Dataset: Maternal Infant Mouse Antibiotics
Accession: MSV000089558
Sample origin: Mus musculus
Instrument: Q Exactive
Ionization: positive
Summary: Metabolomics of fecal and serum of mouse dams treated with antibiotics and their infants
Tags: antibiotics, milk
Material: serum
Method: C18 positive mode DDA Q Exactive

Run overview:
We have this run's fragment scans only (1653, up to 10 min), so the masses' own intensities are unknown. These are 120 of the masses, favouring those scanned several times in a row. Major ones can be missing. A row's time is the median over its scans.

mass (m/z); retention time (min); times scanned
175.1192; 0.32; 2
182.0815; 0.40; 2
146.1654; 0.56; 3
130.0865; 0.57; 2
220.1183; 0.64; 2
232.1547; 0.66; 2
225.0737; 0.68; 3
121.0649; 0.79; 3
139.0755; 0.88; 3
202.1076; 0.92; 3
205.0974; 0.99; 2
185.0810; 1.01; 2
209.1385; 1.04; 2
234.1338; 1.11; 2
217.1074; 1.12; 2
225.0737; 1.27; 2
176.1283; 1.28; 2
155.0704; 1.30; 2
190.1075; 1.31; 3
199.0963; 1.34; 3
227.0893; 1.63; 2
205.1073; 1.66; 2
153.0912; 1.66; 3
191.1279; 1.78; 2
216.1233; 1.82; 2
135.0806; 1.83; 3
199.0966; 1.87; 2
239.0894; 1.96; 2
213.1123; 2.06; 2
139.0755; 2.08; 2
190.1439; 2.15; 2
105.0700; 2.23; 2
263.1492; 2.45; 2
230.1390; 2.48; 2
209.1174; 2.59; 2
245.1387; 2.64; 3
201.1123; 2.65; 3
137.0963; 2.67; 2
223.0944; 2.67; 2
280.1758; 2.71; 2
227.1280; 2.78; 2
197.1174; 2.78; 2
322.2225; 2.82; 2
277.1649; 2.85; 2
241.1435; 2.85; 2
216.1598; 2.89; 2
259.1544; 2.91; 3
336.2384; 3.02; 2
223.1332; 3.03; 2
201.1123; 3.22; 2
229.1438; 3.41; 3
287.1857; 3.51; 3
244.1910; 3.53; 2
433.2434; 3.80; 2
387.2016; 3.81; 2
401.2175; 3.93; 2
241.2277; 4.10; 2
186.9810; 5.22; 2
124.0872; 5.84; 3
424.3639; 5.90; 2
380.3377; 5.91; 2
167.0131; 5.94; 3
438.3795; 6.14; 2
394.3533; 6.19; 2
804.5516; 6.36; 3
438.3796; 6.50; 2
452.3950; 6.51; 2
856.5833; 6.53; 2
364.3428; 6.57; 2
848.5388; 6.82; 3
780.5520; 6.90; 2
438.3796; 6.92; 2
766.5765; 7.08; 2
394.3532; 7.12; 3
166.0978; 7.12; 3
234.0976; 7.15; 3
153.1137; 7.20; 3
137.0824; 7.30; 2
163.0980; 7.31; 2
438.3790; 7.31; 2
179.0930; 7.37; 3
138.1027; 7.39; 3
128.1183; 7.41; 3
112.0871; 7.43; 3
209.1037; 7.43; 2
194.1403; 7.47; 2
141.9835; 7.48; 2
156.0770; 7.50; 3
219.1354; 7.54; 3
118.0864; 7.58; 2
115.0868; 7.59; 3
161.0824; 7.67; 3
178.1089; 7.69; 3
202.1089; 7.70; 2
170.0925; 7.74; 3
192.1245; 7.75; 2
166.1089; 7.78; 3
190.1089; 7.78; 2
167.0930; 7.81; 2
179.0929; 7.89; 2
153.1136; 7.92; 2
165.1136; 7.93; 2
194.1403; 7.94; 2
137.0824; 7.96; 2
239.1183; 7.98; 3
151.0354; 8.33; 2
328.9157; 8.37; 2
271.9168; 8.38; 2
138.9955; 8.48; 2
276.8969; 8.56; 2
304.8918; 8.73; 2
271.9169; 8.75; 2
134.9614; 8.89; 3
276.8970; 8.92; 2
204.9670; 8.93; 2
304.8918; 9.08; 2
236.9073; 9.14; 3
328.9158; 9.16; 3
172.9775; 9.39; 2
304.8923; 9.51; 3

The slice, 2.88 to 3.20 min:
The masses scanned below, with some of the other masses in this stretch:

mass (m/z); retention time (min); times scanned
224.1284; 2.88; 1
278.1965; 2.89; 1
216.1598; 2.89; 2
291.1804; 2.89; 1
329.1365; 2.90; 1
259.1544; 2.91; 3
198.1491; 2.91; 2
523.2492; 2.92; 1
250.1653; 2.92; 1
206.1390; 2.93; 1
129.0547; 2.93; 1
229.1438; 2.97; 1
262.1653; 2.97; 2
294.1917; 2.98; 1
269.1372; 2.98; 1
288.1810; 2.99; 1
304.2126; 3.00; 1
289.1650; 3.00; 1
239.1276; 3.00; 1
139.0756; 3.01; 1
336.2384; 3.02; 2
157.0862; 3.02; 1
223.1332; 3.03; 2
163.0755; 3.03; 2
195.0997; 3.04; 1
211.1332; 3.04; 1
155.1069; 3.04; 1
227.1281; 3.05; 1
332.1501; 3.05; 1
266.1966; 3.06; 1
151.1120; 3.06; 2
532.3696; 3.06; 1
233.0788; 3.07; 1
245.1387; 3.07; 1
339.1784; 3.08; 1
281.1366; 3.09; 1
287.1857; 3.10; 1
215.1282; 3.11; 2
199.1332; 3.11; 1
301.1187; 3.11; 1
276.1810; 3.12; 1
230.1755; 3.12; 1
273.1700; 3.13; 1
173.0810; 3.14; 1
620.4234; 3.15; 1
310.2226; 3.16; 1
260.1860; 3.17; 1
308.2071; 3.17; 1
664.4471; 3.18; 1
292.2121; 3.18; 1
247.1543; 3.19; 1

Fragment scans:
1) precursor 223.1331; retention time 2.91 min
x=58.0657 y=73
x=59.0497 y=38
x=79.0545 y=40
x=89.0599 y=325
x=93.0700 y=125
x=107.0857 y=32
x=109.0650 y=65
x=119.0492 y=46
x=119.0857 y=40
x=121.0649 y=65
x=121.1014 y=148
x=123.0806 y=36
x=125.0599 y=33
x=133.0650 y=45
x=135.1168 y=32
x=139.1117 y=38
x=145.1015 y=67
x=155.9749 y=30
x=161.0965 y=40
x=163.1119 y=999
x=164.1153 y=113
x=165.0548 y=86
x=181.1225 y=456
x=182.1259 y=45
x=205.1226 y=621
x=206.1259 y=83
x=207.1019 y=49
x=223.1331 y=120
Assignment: Composition C13H19O3+; not identified further.
Peak formulas, by exact mass:
  m/z 93.0700 C7H9+ (C6H10O3 lost)
  m/z 109.0650 C7H9O+ (C6H10O2 lost)
  m/z 119.0492 C8H7O+ (C5H12O2 lost)
  m/z 119.0857 C9H11+ (C4H8O3 lost)
  m/z 121.0649 C8H9O+ (C5H10O2 lost)
  m/z 121.1014 C9H13+ (C4H6O3 lost)
  m/z 133.0650 C9H9O+ (C4H10O2 lost)
  m/z 145.1015 C11H13+ (C2H6O3 lost)
  m/z 163.1119 C11H15O+ (C2H4O2 lost)
  m/z 165.0548 C9H9O3+ (C4H10 lost)
  m/z 181.1225 C11H17O2+ (C2H2O lost)
  m/z 205.1226 C13H17O2+ (H2O lost)
  m/z 207.1019 C12H15O3+ (CH4 lost)
  m/z 223.1331 precursor

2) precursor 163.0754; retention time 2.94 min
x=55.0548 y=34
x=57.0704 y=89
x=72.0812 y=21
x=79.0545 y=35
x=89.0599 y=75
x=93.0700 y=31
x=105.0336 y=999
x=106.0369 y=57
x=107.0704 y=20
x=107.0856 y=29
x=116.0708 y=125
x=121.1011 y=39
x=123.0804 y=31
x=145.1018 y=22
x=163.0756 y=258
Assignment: Composition C10H11O2+; not identified further.
Peak formulas, by exact mass:
  m/z 105.0336 C7H5O+ (C3H6O lost)
  m/z 163.0756 precursor
Possible structures for C10H10O2 [M+H]+ (probability):
  Benzoylacetone, CC(=O)CC(=O)c1ccccc1 0.29
  Allyl benzoate, C=CCOC(=O)c1ccccc1 0.10
  none of these 0.61

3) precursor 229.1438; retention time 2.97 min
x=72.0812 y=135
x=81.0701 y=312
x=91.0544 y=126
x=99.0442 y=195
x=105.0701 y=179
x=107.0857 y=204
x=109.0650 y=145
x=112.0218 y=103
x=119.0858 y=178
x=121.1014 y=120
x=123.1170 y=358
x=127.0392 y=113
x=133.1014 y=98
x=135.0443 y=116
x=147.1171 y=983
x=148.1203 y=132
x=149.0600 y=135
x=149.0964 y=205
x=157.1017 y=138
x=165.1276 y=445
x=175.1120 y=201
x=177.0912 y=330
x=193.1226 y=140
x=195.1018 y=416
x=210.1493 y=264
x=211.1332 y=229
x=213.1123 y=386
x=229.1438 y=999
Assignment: Likely the lipid FA 12:2;O2 (C12H20O4, [M+H]+).
Peak formulas, by exact mass:
  m/z 81.0701 C6H9+ (C6H12O4 lost)
  m/z 91.0544 C7H7+
  m/z 99.0442 C5H7O2+ (C7H14O2 lost)
  m/z 105.0701 C8H9+
  m/z 107.0857 C8H11+ (C4H10O4 lost)
  m/z 109.0650 C7H9O+ (C5H12O3 lost)
  m/z 119.0858 C9H11+
  m/z 121.1014 C9H13+ (C3H8O4 lost)
  m/z 123.1170 C9H15+ (C3H6O4 lost)
  m/z 127.0392 C6H7O3+ (C6H14O lost)
  m/z 133.1014 C10H13+
  m/z 147.1171 C11H15+
  m/z 149.0600 C9H9O2+
  m/z 149.0964 C10H13O+
  m/z 157.1017 C12H13+
  m/z 165.1276 C11H17O+ (CH2O2 + H2O lost)
  m/z 175.1120 C12H15O+ (3 H2O lost)
  m/z 177.0912 C11H13O2+
  m/z 193.1226 C12H17O2+ (2 H2O lost)
  m/z 195.1018 C11H15O3+
  m/z 211.1332 C12H19O3+ (H2O lost)
  m/z 213.1123 C11H17O4+ (CH4 lost)
  m/z 229.1438 precursor

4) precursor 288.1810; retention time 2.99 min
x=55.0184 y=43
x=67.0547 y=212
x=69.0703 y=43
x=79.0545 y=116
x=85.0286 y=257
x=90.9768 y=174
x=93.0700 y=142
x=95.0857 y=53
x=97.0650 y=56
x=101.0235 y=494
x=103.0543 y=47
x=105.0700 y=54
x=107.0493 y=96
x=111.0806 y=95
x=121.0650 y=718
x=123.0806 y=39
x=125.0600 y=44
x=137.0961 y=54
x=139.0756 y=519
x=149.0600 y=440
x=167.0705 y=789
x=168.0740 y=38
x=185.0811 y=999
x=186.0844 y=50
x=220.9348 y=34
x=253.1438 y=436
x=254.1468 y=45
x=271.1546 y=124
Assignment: C14H26NO5+; most likely C14H22O5 as [M+NH4]+. No structure assigned.
Peak formulas, by exact mass:
  m/z 55.0184 C3H3O+
  m/z 67.0547 C5H7+
  m/z 69.0703 C5H9+
  m/z 79.0545 C6H7+
  m/z 85.0286 C4H5O2+
  m/z 93.0700 C7H9+ (C7H17NO5 lost)
  m/z 95.0857 C7H11+ (C7H15NO5 lost)
  m/z 97.0650 C6H9O+ (C8H17NO4 lost)
  m/z 101.0235 C4H5O3+ (C10H21NO2 lost)
  m/z 103.0543 C8H7+
  m/z 105.0700 C8H9+
  m/z 107.0493 C7H7O+
  m/z 111.0806 C7H11O+ (C7H15NO4 lost)
  m/z 121.0650 C8H9O+
  m/z 125.0600 C7H9O2+ (C7H17NO3 lost)
  m/z 137.0961 C9H13O+ (C5H13NO4 lost)
  m/z 139.0756 C8H11O2+ (C6H15NO3 lost)
  m/z 149.0600 C9H9O2+
  m/z 185.0811 C9H13O4+ (C5H13NO lost)
  m/z 253.1438 C14H21O4+ (H2O + NH3 lost)
  m/z 271.1546 C14H23O5+ (NH3 lost)

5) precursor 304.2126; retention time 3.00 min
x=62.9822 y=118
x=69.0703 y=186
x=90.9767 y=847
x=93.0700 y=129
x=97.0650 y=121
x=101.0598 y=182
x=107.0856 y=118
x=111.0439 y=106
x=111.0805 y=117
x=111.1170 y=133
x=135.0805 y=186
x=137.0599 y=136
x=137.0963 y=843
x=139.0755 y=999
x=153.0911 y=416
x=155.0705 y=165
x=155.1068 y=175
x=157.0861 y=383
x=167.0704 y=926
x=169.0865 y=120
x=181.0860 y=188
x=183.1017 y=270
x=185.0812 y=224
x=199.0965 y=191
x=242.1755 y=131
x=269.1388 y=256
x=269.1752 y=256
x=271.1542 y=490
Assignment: Tentative composition C15H30NO5+. The call may need more than this one scan.
Peak formulas, by exact mass:
  m/z 69.0703 C5H9+
  m/z 93.0700 C7H9+
  m/z 97.0650 C6H9O+
  m/z 101.0598 C5H9O2+
  m/z 107.0856 C8H11+
  m/z 111.0439 C6H7O2+
  m/z 111.0805 C7H11O+ (C8H19NO4 lost)
  m/z 111.1170 C8H15+ (C7H15NO5 lost)
  m/z 135.0805 C9H11O+
  m/z 137.0599 C8H9O2+
  m/z 137.0963 C9H13O+
  m/z 139.0755 C8H11O2+
  m/z 153.0911 C9H13O2+
  m/z 155.0705 C8H11O3+
  m/z 155.1068 C9H15O2+ (C6H15NO3 lost)
  m/z 157.0861 C8H13O3+ (C7H17NO2 lost)
  m/z 167.0704 C9H11O3+
  m/z 242.1755 C13H24NO3+ (C2H6O2 lost)
  m/z 269.1752 C15H25O4+ (H2O + NH3 lost)

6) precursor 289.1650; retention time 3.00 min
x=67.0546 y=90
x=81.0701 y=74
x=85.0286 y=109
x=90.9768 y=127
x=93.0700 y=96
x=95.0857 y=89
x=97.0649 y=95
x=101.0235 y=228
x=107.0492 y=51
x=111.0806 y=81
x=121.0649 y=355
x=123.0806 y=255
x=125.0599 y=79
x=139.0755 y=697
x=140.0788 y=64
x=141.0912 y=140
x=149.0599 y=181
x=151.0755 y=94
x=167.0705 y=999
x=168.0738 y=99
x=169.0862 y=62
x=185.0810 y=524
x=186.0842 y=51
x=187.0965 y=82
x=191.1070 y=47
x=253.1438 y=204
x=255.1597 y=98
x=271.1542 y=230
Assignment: Composition C14H25O6+; not identified further.
Peak formulas, by exact mass:
  m/z 67.0546 C5H7+
  m/z 81.0701 C6H9+
  m/z 85.0286 C4H5O2+
  m/z 93.0700 C7H9+ (C7H16O6 lost)
  m/z 95.0857 C7H11+ (C7H14O6 lost)
  m/z 97.0649 C6H9O+ (C8H16O5 lost)
  m/z 101.0235 C4H5O3+ (C10H20O3 lost)
  m/z 107.0492 C7H7O+
  m/z 111.0806 C7H11O+ (C7H14O5 lost)
  m/z 121.0649 C8H9O+
  m/z 123.0806 C8H11O+ (C6H14O5 lost)
  m/z 125.0599 C7H9O2+ (C7H16O4 lost)
  m/z 139.0755 C8H11O2+ (C6H14O4 lost)
  m/z 141.0912 C8H13O2+ (C6H12O4 lost)
  m/z 149.0599 C9H9O2+
  m/z 151.0755 C9H11O2+
  m/z 169.0862 C9H13O3+ (C5H12O3 lost)
  m/z 185.0810 C9H13O4+ (C5H12O2 lost)
  m/z 187.0965 C9H15O4+ (C5H10O2 lost)
  m/z 191.1070 C12H15O2+
  m/z 253.1438 C14H21O4+ (2 H2O lost)
  m/z 271.1542 C14H23O5+ (H2O lost)

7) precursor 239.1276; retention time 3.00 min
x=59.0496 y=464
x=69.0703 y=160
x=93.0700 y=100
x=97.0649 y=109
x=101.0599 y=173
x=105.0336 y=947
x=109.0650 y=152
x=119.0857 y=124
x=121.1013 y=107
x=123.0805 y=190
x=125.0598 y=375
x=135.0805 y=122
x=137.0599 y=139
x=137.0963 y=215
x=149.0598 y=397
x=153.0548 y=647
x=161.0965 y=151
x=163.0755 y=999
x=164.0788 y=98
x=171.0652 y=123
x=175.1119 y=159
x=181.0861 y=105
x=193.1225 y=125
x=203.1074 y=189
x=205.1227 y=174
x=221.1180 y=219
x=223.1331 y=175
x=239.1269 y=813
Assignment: Tentative composition C13H19O4+.
Peak formulas, by exact mass:
  m/z 59.0496 C3H7O+ (C10H12O3 lost)
  m/z 69.0703 C5H9+ (C8H10O4 lost)
  m/z 93.0700 C7H9+ (C6H10O4 lost)
  m/z 97.0649 C6H9O+ (C7H10O3 lost)
  m/z 101.0599 C5H9O2+ (C8H10O2 lost)
  m/z 105.0336 C7H5O+ (C6H14O3 lost)
  m/z 109.0650 C7H9O+ (C6H10O3 lost)
  m/z 119.0857 C9H11+ (C4H8O4 lost)
  m/z 121.1013 C9H13+ (C4H6O4 lost)
  m/z 123.0805 C8H11O+ (C5H8O3 lost)
  m/z 125.0598 C7H9O2+ (C6H10O2 lost)
  m/z 135.0805 C9H11O+ (C4H8O3 lost)
  m/z 137.0599 C8H9O2+ (C5H10O2 lost)
  m/z 137.0963 C9H13O+ (C4H6O3 lost)
  m/z 149.0598 C9H9O2+ (C4H10O2 lost)
  m/z 153.0548 C8H9O3+ (C5H10O lost)
  m/z 161.0965 C11H13O+ (C2H6O3 lost)
  m/z 163.0755 C10H11O2+ (C3H8O2 lost)
  m/z 171.0652 C8H11O4+ (C5H8 lost)
  m/z 175.1119 C12H15O+ (CH2O2 + H2O lost)
  m/z 181.0861 C10H13O3+ (C3H6O lost)
  m/z 193.1225 C12H17O2+ (CH2O2 lost)
  m/z 203.1074 C13H15O2+ (2 H2O lost)
  m/z 221.1180 C13H17O3+ (H2O lost)
  m/z 239.1269 precursor

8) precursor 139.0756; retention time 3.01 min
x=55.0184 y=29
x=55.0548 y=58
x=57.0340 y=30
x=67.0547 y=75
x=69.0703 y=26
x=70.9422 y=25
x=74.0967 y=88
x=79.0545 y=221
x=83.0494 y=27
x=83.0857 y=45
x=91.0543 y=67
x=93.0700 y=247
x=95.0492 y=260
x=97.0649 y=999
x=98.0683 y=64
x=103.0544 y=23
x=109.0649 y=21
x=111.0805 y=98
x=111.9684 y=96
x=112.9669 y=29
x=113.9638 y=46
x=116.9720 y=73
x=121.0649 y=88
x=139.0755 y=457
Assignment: Composition C8H11O2+; not identified further.
Peak formulas, by exact mass:
  m/z 55.0548 C4H7+ (C4H4O2 lost)
  m/z 67.0547 C5H7+ (C3H4O2 lost)
  m/z 79.0545 C6H7+ (C2H4O2 lost)
  m/z 83.0857 C6H11+ (C2O2 lost)
  m/z 91.0543 C7H7+ (CH4O2 lost)
  m/z 93.0700 C7H9+ (CH2O2 lost)
  m/z 95.0492 C6H7O+ (C2H4O lost)
  m/z 97.0649 C6H9O+ (C2H2O lost)
  m/z 111.0805 C7H11O+ (CO lost)
  m/z 121.0649 C8H9O+ (H2O lost)
  m/z 139.0755 precursor

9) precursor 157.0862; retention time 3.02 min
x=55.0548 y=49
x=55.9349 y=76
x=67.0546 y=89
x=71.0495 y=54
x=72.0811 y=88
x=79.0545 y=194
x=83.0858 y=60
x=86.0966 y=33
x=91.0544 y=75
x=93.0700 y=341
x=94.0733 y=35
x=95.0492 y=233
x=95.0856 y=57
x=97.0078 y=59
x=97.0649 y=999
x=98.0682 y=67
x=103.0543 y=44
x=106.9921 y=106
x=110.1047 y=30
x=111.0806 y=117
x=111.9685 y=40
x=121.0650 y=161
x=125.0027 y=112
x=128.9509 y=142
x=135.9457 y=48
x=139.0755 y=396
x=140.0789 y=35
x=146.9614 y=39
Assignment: Composition C8H13O3+; not identified further.
Peak formulas, by exact mass:
  m/z 55.0548 C4H7+ (C4H6O3 lost)
  m/z 67.0546 C5H7+ (C3H6O3 lost)
  m/z 71.0495 C4H7O+ (C4H6O2 lost)
  m/z 79.0545 C6H7+ (C2H6O3 lost)
  m/z 83.0858 C6H11+ (C2H2O3 lost)
  m/z 91.0544 C7H7+
  m/z 93.0700 C7H9+ (CH2O2 + H2O lost)
  m/z 95.0492 C6H7O+ (C2H6O2 lost)
  m/z 95.0856 C7H11+ (CH2O3 lost)
  m/z 97.0649 C6H9O+ (C2H4O2 lost)
  m/z 103.0543 C8H7+ (3 H2O lost)
  m/z 111.0806 C7H11O+ (CH2O2 lost)
  m/z 121.0650 C8H9O+ (2 H2O lost)
  m/z 139.0755 C8H11O2+ (H2O lost)

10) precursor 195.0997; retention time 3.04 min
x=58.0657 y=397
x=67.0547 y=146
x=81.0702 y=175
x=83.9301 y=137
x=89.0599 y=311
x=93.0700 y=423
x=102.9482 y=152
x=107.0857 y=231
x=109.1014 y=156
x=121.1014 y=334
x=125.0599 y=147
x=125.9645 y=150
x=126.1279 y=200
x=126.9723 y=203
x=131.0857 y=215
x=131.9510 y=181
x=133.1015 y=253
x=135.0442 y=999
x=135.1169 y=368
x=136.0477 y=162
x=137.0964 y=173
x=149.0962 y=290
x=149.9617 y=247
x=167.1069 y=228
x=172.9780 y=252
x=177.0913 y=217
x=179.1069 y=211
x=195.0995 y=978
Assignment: Tentative composition C9H16NaO3+. This scan alone may not settle the call.

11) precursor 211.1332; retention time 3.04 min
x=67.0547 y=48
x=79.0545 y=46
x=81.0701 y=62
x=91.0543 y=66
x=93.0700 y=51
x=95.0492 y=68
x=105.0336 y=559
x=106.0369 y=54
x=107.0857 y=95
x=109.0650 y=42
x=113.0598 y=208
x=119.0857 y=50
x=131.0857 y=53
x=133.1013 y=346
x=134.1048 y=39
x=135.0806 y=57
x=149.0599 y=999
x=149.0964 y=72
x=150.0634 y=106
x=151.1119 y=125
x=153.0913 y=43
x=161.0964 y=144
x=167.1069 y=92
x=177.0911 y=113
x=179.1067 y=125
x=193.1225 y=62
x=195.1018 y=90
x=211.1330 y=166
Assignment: Comes out with scan 3, and the two masses fit one molecule, C12H20O4, as [M+H]+ there and [M+H-H2O]+ here. That would make the ion C12H19O3+.
Peak formulas, by exact mass:
  m/z 67.0547 C5H7+ (C7H12O3 lost)
  m/z 79.0545 C6H7+ (C6H12O3 lost)
  m/z 81.0701 C6H9+ (C6H10O3 lost)
  m/z 91.0543 C7H7+ (C5H12O3 lost)
  m/z 93.0700 C7H9+ (C5H10O3 lost)
  m/z 95.0492 C6H7O+ (C6H12O2 lost)
  m/z 105.0336 C7H5O+
  m/z 107.0857 C8H11+ (C4H8O3 lost)
  m/z 109.0650 C7H9O+ (C5H10O2 lost)
  m/z 113.0598 C6H9O2+ (C6H10O lost)
  m/z 119.0857 C9H11+ (C3H8O3 lost)
  m/z 131.0857 C10H11+
  m/z 133.1013 C10H13+ (C2H6O3 lost)
  m/z 135.0806 C9H11O+ (C3H8O2 lost)
  m/z 149.0599 C9H9O2+
  m/z 149.0964 C10H13O+ (C2H6O2 lost)
  m/z 151.1119 C10H15O+ (C2H4O2 lost)
  m/z 153.0913 C9H13O2+ (C3H6O lost)
  m/z 161.0964 C11H13O+
  m/z 167.1069 C10H15O2+ (C2H4O lost)
  m/z 177.0911 C11H13O2+
  m/z 179.1067 C11H15O2+ (CH4O lost)
  m/z 193.1225 C12H17O2+ (H2O lost)
  m/z 195.1018 C11H15O3+ (CH4 lost)
  m/z 211.1330 precursor

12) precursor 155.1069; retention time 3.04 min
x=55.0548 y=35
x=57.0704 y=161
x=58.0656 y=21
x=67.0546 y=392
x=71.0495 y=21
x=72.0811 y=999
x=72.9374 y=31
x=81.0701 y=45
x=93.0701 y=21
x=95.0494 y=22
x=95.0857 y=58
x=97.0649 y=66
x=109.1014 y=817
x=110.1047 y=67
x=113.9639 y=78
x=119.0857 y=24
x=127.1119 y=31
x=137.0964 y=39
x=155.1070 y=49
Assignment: C9H15O2+; most likely C9H14O2 as [M+H]+. No structure assigned.
Peak formulas, by exact mass:
  m/z 57.0704 C4H9+ (C5H6O2 lost)
  m/z 67.0546 C5H7+ (C4H8O2 lost)
  m/z 81.0701 C6H9+ (C3H6O2 lost)
  m/z 95.0857 C7H11+ (C2H4O2 lost)
  m/z 97.0649 C6H9O+ (C3H6O lost)
  m/z 109.1014 C8H13+ (CH2O2 lost)
  m/z 155.1070 precursor

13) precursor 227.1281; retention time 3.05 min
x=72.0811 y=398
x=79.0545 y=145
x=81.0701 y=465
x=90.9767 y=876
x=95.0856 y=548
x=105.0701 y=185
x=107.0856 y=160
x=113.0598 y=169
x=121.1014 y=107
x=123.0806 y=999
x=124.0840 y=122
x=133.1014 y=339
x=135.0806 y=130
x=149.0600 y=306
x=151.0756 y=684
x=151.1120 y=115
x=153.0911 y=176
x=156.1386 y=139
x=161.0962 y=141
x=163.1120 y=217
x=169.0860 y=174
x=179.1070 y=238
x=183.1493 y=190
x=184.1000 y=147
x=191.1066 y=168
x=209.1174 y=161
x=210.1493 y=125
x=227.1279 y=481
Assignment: C12H19O4+; most likely C12H18O4 as [M+H]+. No structure assigned.
Peak formulas, by exact mass:
  m/z 79.0545 C6H7+ (C6H12O4 lost)
  m/z 81.0701 C6H9+ (C6H10O4 lost)
  m/z 95.0856 C7H11+ (C5H8O4 lost)
  m/z 105.0701 C8H9+ (C4H10O4 lost)
  m/z 107.0856 C8H11+ (C4H8O4 lost)
  m/z 113.0598 C6H9O2+ (C6H10O2 lost)
  m/z 121.1014 C9H13+ (C3H6O4 lost)
  m/z 123.0806 C8H11O+ (C4H8O3 lost)
  m/z 133.1014 C10H13+ (C2H6O4 lost)
  m/z 135.0806 C9H11O+ (C3H8O3 lost)
  m/z 149.0600 C9H9O2+
  m/z 151.0756 C9H11O2+ (C3H8O2 lost)
  m/z 151.1120 C10H15O+ (C2H4O3 lost)
  m/z 153.0911 C9H13O2+ (C3H6O2 lost)
  m/z 161.0962 C11H13O+
  m/z 163.1120 C11H15O+ (CH2O2 + H2O lost)
  m/z 169.0860 C9H13O3+ (C3H6O lost)
  m/z 179.1070 C11H15O2+ (CH4O2 lost)
  m/z 191.1066 C12H15O2+ (2 H2O lost)
  m/z 209.1174 C12H17O3+ (H2O lost)
  m/z 227.1279 precursor

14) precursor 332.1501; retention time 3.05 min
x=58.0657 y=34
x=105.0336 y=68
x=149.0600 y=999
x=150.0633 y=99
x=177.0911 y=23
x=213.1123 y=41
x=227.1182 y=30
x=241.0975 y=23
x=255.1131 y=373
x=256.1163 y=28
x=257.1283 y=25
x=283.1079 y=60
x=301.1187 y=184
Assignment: Tentative composition C18H22NO5+. This scan alone may not settle the call.
Peak formulas, by exact mass:
  m/z 105.0336 C7H5O+
  m/z 149.0600 C9H9O2+ (C9H13NO3 lost)
  m/z 213.1123 C11H17O4+ (C7H5NO lost)

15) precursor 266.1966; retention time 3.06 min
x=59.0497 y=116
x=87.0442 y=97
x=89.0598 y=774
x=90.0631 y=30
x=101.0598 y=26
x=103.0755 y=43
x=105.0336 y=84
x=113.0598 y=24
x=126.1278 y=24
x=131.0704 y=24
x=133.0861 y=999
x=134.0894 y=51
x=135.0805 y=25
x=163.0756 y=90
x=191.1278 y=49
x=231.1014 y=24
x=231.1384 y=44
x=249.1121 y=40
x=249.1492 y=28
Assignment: C12H28NO5+; most likely C12H24O5 as [M+NH4]+. No structure assigned.
Peak formulas, by exact mass:
  m/z 59.0497 C3H7O+
  m/z 87.0442 C4H7O2+
  m/z 89.0598 C4H9O2+ (C8H19NO3 lost)
  m/z 103.0755 C5H11O2+ (C7H17NO3 lost)
  m/z 105.0336 C7H5O+
  m/z 133.0861 C6H13O3+ (C6H15NO2 lost)
  m/z 191.1278 C9H19O4+ (C3H9NO lost)
Possible structures for C12H24O5 [M+NH4]+ (probability):
  CC1COCCOCCOCCOC(C)CO1 (in silico) 0.06
  3-methyl-1,4,7,10,13-pentaoxacyclohexadecane, CC1COCCCOCCOCCOCCO1 0.05
  1,4,7,10,14-pentaoxacycloheptadecane, C1COCCCOCCOCCOCCOC1 0.04
  none of these 0.85

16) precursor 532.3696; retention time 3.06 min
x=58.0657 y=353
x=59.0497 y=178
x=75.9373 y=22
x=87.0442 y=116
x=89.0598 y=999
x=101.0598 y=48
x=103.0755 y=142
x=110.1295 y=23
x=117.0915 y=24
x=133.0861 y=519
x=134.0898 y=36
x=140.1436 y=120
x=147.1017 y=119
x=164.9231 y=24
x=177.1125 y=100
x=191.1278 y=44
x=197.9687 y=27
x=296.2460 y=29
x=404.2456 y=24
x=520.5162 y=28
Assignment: Tentative composition C24H54NO11+. Class: Organooxygen compounds.
Peak formulas, by exact mass:
  m/z 59.0497 C3H7O+
  m/z 87.0442 C4H7O2+
  m/z 89.0598 C4H9O2+
  m/z 101.0598 C5H9O2+
  m/z 103.0755 C5H11O2+
  m/z 133.0861 C6H13O3+
  m/z 147.1017 C7H15O3+
  m/z 177.1125 C8H17O4+
  m/z 191.1278 C9H19O4+

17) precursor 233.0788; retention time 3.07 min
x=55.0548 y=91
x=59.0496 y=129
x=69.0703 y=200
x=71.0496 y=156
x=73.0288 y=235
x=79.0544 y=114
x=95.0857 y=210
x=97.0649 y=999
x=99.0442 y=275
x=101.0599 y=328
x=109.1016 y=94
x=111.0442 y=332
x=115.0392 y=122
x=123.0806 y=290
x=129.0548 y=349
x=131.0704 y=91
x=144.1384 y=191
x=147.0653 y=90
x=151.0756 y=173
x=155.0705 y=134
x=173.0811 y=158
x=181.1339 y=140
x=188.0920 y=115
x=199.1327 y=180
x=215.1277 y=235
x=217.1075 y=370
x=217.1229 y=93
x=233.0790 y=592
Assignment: C11H14NaO4+; most likely C11H14O4 as [M+Na]+. No structure assigned. Class: Benzene and substituted derivatives. This ion alone may not settle the call.
Peak formulas, by exact mass:
  m/z 55.0548 C4H7+ (C7H7NaO4 lost)
  m/z 59.0496 C3H7O+ (C8H7NaO3 lost)
  m/z 69.0703 C5H9+ (C6H5NaO4 lost)
  m/z 71.0496 C4H7O+ (C7H7NaO3 lost)
  m/z 73.0288 C3H5O2+ (C8H9NaO2 lost)
  m/z 79.0544 C6H7+ (C5H7NaO4 lost)
  m/z 95.0857 C7H11+ (C4H3NaO4 lost)
  m/z 97.0649 C6H9O+ (C5H5NaO3 lost)
  m/z 99.0442 C5H7O2+ (C6H7NaO2 lost)
  m/z 101.0599 C5H9O2+ (C6H5NaO2 lost)
  m/z 109.1016 C8H13+ (C3HNaO4 lost)
  m/z 111.0442 C6H7O2+ (C5H7NaO2 lost)
  m/z 115.0392 C5H7O3+ (C6H7NaO lost)
  m/z 123.0806 C8H11O+ (C3H3NaO3 lost)
  m/z 129.0548 C6H9O3+ (C5H5NaO lost)
  m/z 131.0704 C6H11O3+ (C5H3NaO lost)
  m/z 147.0653 C6H11O4+ (C5H3Na lost)
  m/z 151.0756 C9H11O2+ (C2H3NaO2 lost)
  m/z 155.0705 C8H11O3+ (C3H3NaO lost)
  m/z 173.0811 C8H13O4+ (C3HNa lost)
  m/z 233.0790 precursor

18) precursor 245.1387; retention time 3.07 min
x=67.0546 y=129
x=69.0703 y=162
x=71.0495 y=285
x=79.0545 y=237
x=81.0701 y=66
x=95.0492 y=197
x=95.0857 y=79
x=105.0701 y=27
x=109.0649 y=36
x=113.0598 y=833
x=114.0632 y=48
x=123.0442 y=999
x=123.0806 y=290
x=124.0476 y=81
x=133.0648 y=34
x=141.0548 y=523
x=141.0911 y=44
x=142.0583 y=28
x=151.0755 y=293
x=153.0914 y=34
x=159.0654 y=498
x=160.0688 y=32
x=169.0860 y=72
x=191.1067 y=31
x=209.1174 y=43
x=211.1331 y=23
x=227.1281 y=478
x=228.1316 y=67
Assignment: C12H21O5+; most likely C12H20O5 as [M+H]+. No structure assigned.
Peak formulas, by exact mass:
  m/z 67.0546 C5H7+ (C7H14O5 lost)
  m/z 69.0703 C5H9+ (C7H12O5 lost)
  m/z 71.0495 C4H7O+ (C8H14O4 lost)
  m/z 79.0545 C6H7+ (C6H14O5 lost)
  m/z 81.0701 C6H9+ (C6H12O5 lost)
  m/z 95.0492 C6H7O+ (C6H14O4 lost)
  m/z 95.0857 C7H11+ (C5H10O5 lost)
  m/z 113.0598 C6H9O2+ (C6H12O3 lost)
  m/z 123.0442 C7H7O2+
  m/z 123.0806 C8H11O+ (C4H10O4 lost)
  m/z 141.0548 C7H9O3+ (C5H12O2 lost)
  m/z 141.0911 C8H13O2+ (C4H8O3 lost)
  m/z 151.0755 C9H11O2+
  m/z 159.0654 C7H11O4+ (C5H10O lost)
  m/z 169.0860 C9H13O3+ (C3H8O2 lost)
  m/z 209.1174 C12H17O3+ (2 H2O lost)
  m/z 227.1281 C12H19O4+ (H2O lost)

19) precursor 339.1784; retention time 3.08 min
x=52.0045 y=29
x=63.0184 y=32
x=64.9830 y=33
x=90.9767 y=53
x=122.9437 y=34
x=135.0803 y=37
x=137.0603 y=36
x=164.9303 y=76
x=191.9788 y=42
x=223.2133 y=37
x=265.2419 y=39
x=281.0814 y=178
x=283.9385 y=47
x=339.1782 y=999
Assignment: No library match. Formula: undetermined. By mass alone: 137.0603 C8H9O2+, 135.0803 C9H11O+.

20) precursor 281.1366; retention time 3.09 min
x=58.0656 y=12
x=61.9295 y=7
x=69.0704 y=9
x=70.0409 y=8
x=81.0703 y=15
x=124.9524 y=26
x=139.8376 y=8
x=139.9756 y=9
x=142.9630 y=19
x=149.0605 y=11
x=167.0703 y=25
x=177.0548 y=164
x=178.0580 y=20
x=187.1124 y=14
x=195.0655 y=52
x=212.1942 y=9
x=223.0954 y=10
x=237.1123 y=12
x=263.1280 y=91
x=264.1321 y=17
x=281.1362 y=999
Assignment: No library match. Formula: undetermined. By mass alone: 81.0703 C6H9+, 69.0704 C5H9+, 58.0656 C3H8N+.

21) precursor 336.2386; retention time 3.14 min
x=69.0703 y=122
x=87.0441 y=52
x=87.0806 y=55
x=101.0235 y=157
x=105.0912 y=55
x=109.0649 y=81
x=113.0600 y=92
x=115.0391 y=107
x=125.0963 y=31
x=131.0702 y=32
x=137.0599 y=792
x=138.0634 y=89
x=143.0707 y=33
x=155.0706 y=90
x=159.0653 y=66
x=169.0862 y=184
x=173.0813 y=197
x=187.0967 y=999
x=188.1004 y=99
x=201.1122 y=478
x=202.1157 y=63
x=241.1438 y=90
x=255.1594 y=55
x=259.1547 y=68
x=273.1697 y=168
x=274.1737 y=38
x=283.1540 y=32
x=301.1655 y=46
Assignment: C16H34NO6+; most likely C16H30O6 as [M+NH4]+. No structure assigned. Class: Fatty Acyls. This scan alone may not settle the call.
Peak formulas, by exact mass:
  m/z 69.0703 C5H9+
  m/z 87.0441 C4H7O2+
  m/z 87.0806 C5H11O+
  m/z 101.0235 C4H5O3+
  m/z 105.0912 C5H13O2+
  m/z 109.0649 C7H9O+
  m/z 113.0600 C6H9O2+
  m/z 115.0391 C5H7O3+
  m/z 137.0599 C8H9O2+
  m/z 155.0706 C8H11O3+
  m/z 159.0653 C7H11O4+
  m/z 169.0862 C9H13O3+
  m/z 173.0813 C8H13O4+
  m/z 241.1438 C13H21O4+
  m/z 255.1594 C14H23O4+
  m/z 259.1547 C13H23O5+
  m/z 273.1697 C14H25O5+
Possible structures for C16H30O6 [M+NH4]+ (probability):
  7,8-dihydroxyhexadecanedioic acid, O=C(O)CCCCCCCC(O)C(O)CCCCCC(=O)O 0.11
  none of these 0.89

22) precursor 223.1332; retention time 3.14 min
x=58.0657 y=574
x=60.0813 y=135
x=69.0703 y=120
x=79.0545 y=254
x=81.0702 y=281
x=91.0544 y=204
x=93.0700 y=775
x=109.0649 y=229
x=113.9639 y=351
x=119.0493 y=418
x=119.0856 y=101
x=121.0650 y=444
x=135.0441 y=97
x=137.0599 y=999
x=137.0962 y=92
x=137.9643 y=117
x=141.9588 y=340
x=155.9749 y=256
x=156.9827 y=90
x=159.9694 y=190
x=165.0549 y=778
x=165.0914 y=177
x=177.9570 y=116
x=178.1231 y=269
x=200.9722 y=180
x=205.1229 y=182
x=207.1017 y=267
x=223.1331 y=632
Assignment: C13H19O3+; most likely C13H18O3 as [M+H]+. No structure assigned.
Peak formulas, by exact mass:
  m/z 69.0703 C5H9+ (C8H10O3 lost)
  m/z 79.0545 C6H7+ (C7H12O3 lost)
  m/z 81.0702 C6H9+ (C7H10O3 lost)
  m/z 91.0544 C7H7+ (C6H12O3 lost)
  m/z 93.0700 C7H9+ (C6H10O3 lost)
  m/z 109.0649 C7H9O+ (C6H10O2 lost)
  m/z 119.0493 C8H7O+ (C5H12O2 lost)
  m/z 119.0856 C9H11+ (C4H8O3 lost)
  m/z 121.0650 C8H9O+ (C5H10O2 lost)
  m/z 135.0441 C8H7O2+ (C5H12O lost)
  m/z 137.0599 C8H9O2+ (C5H10O lost)
  m/z 137.0962 C9H13O+ (C4H6O2 lost)
  m/z 165.0549 C9H9O3+ (C4H10 lost)
  m/z 165.0914 C10H13O2+ (C3H6O lost)
  m/z 205.1229 C13H17O2+ (H2O lost)
  m/z 207.1017 C12H15O3+ (CH4 lost)
  m/z 223.1331 precursor

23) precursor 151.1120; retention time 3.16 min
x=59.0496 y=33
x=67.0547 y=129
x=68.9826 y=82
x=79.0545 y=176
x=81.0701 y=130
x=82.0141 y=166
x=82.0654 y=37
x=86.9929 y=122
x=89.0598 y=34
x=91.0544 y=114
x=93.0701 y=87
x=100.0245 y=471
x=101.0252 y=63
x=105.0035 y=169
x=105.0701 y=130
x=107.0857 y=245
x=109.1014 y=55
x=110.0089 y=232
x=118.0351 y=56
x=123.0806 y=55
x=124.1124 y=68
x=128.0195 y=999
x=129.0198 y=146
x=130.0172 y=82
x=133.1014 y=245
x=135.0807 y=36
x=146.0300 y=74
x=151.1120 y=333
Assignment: Composition C10H15O+; not identified further. Possibly formed in the source. Much of the strong signal is not assigned to this ion.

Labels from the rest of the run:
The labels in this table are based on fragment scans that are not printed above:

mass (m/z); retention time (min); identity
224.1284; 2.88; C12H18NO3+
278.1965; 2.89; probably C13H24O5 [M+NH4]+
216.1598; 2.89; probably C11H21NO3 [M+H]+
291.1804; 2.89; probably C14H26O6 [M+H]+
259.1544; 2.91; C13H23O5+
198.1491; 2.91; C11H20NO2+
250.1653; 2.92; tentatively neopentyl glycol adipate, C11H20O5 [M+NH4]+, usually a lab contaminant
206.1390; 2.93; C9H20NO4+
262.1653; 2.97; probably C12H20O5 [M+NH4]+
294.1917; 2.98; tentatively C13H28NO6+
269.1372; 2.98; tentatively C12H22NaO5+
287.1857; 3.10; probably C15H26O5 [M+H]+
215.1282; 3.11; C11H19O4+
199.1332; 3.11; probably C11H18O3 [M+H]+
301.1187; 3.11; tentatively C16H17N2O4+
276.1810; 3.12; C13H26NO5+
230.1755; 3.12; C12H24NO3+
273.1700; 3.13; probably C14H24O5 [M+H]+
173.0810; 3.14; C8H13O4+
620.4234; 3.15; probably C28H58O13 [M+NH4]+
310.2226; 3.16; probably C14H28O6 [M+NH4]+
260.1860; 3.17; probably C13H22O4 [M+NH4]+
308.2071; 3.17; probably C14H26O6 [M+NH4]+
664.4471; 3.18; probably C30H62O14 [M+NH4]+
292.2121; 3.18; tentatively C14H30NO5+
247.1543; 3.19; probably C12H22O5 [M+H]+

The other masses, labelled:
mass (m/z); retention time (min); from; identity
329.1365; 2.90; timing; probably [M+K]+ of the molecule that gives 291.1804 (C14H26O6)
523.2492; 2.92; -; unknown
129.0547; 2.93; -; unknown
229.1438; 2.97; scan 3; likely FA 12:2;O2, C12H20O4 [M+H]+
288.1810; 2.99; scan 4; probably C14H22O5 [M+NH4]+
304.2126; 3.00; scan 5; tentatively C15H30NO5+
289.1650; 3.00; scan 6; C14H25O6+
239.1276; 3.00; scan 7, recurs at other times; tentatively C13H19O4+ (perhaps background, or a peak's tail)
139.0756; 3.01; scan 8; C8H11O2+
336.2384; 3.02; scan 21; probably C16H30O6 [M+NH4]+
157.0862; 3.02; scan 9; C8H13O3+
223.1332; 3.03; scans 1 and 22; probably C13H18O3 [M+H]+
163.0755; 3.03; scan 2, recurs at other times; C10H11O2+ (perhaps background, or a peak's tail)
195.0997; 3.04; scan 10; tentatively C9H16NaO3+
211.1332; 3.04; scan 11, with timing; probably [M+H-H2O]+ of the molecule that gives 229.1438 (likely FA 12:2;O2)
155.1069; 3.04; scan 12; probably C9H14O2 [M+H]+
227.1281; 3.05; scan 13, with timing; probably [M+H-H2O]+ of the molecule that gives 245.1387 (C12H20O5)
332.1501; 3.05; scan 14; tentatively C18H22NO5+
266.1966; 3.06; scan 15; probably C12H24O5 [M+NH4]+
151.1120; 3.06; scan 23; probably C10H15O+ (the spectrum may be mixed)
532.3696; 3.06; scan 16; tentatively C24H54NO11+
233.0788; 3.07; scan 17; probably C11H14O4 [M+Na]+
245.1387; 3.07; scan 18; probably C12H20O5 [M+H]+
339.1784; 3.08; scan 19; unknown
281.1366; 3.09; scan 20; unknown

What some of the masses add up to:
- At 2.89 min, 2 masses probably come from one molecule, C14H26O6: 291.1804 [M+H]+ and 329.1365 [M+K]+.
- At 2.97 min, 2 masses probably come from one molecule, likely FA 12:2;O2 (C12H20O4): 229.1438 [M+H]+ and 211.1332 [M+H-H2O]+.
- At 3.07 min, 2 masses probably come from one molecule, C12H20O5: 245.1387 [M+H]+ and 227.1281 [M+H-H2O]+.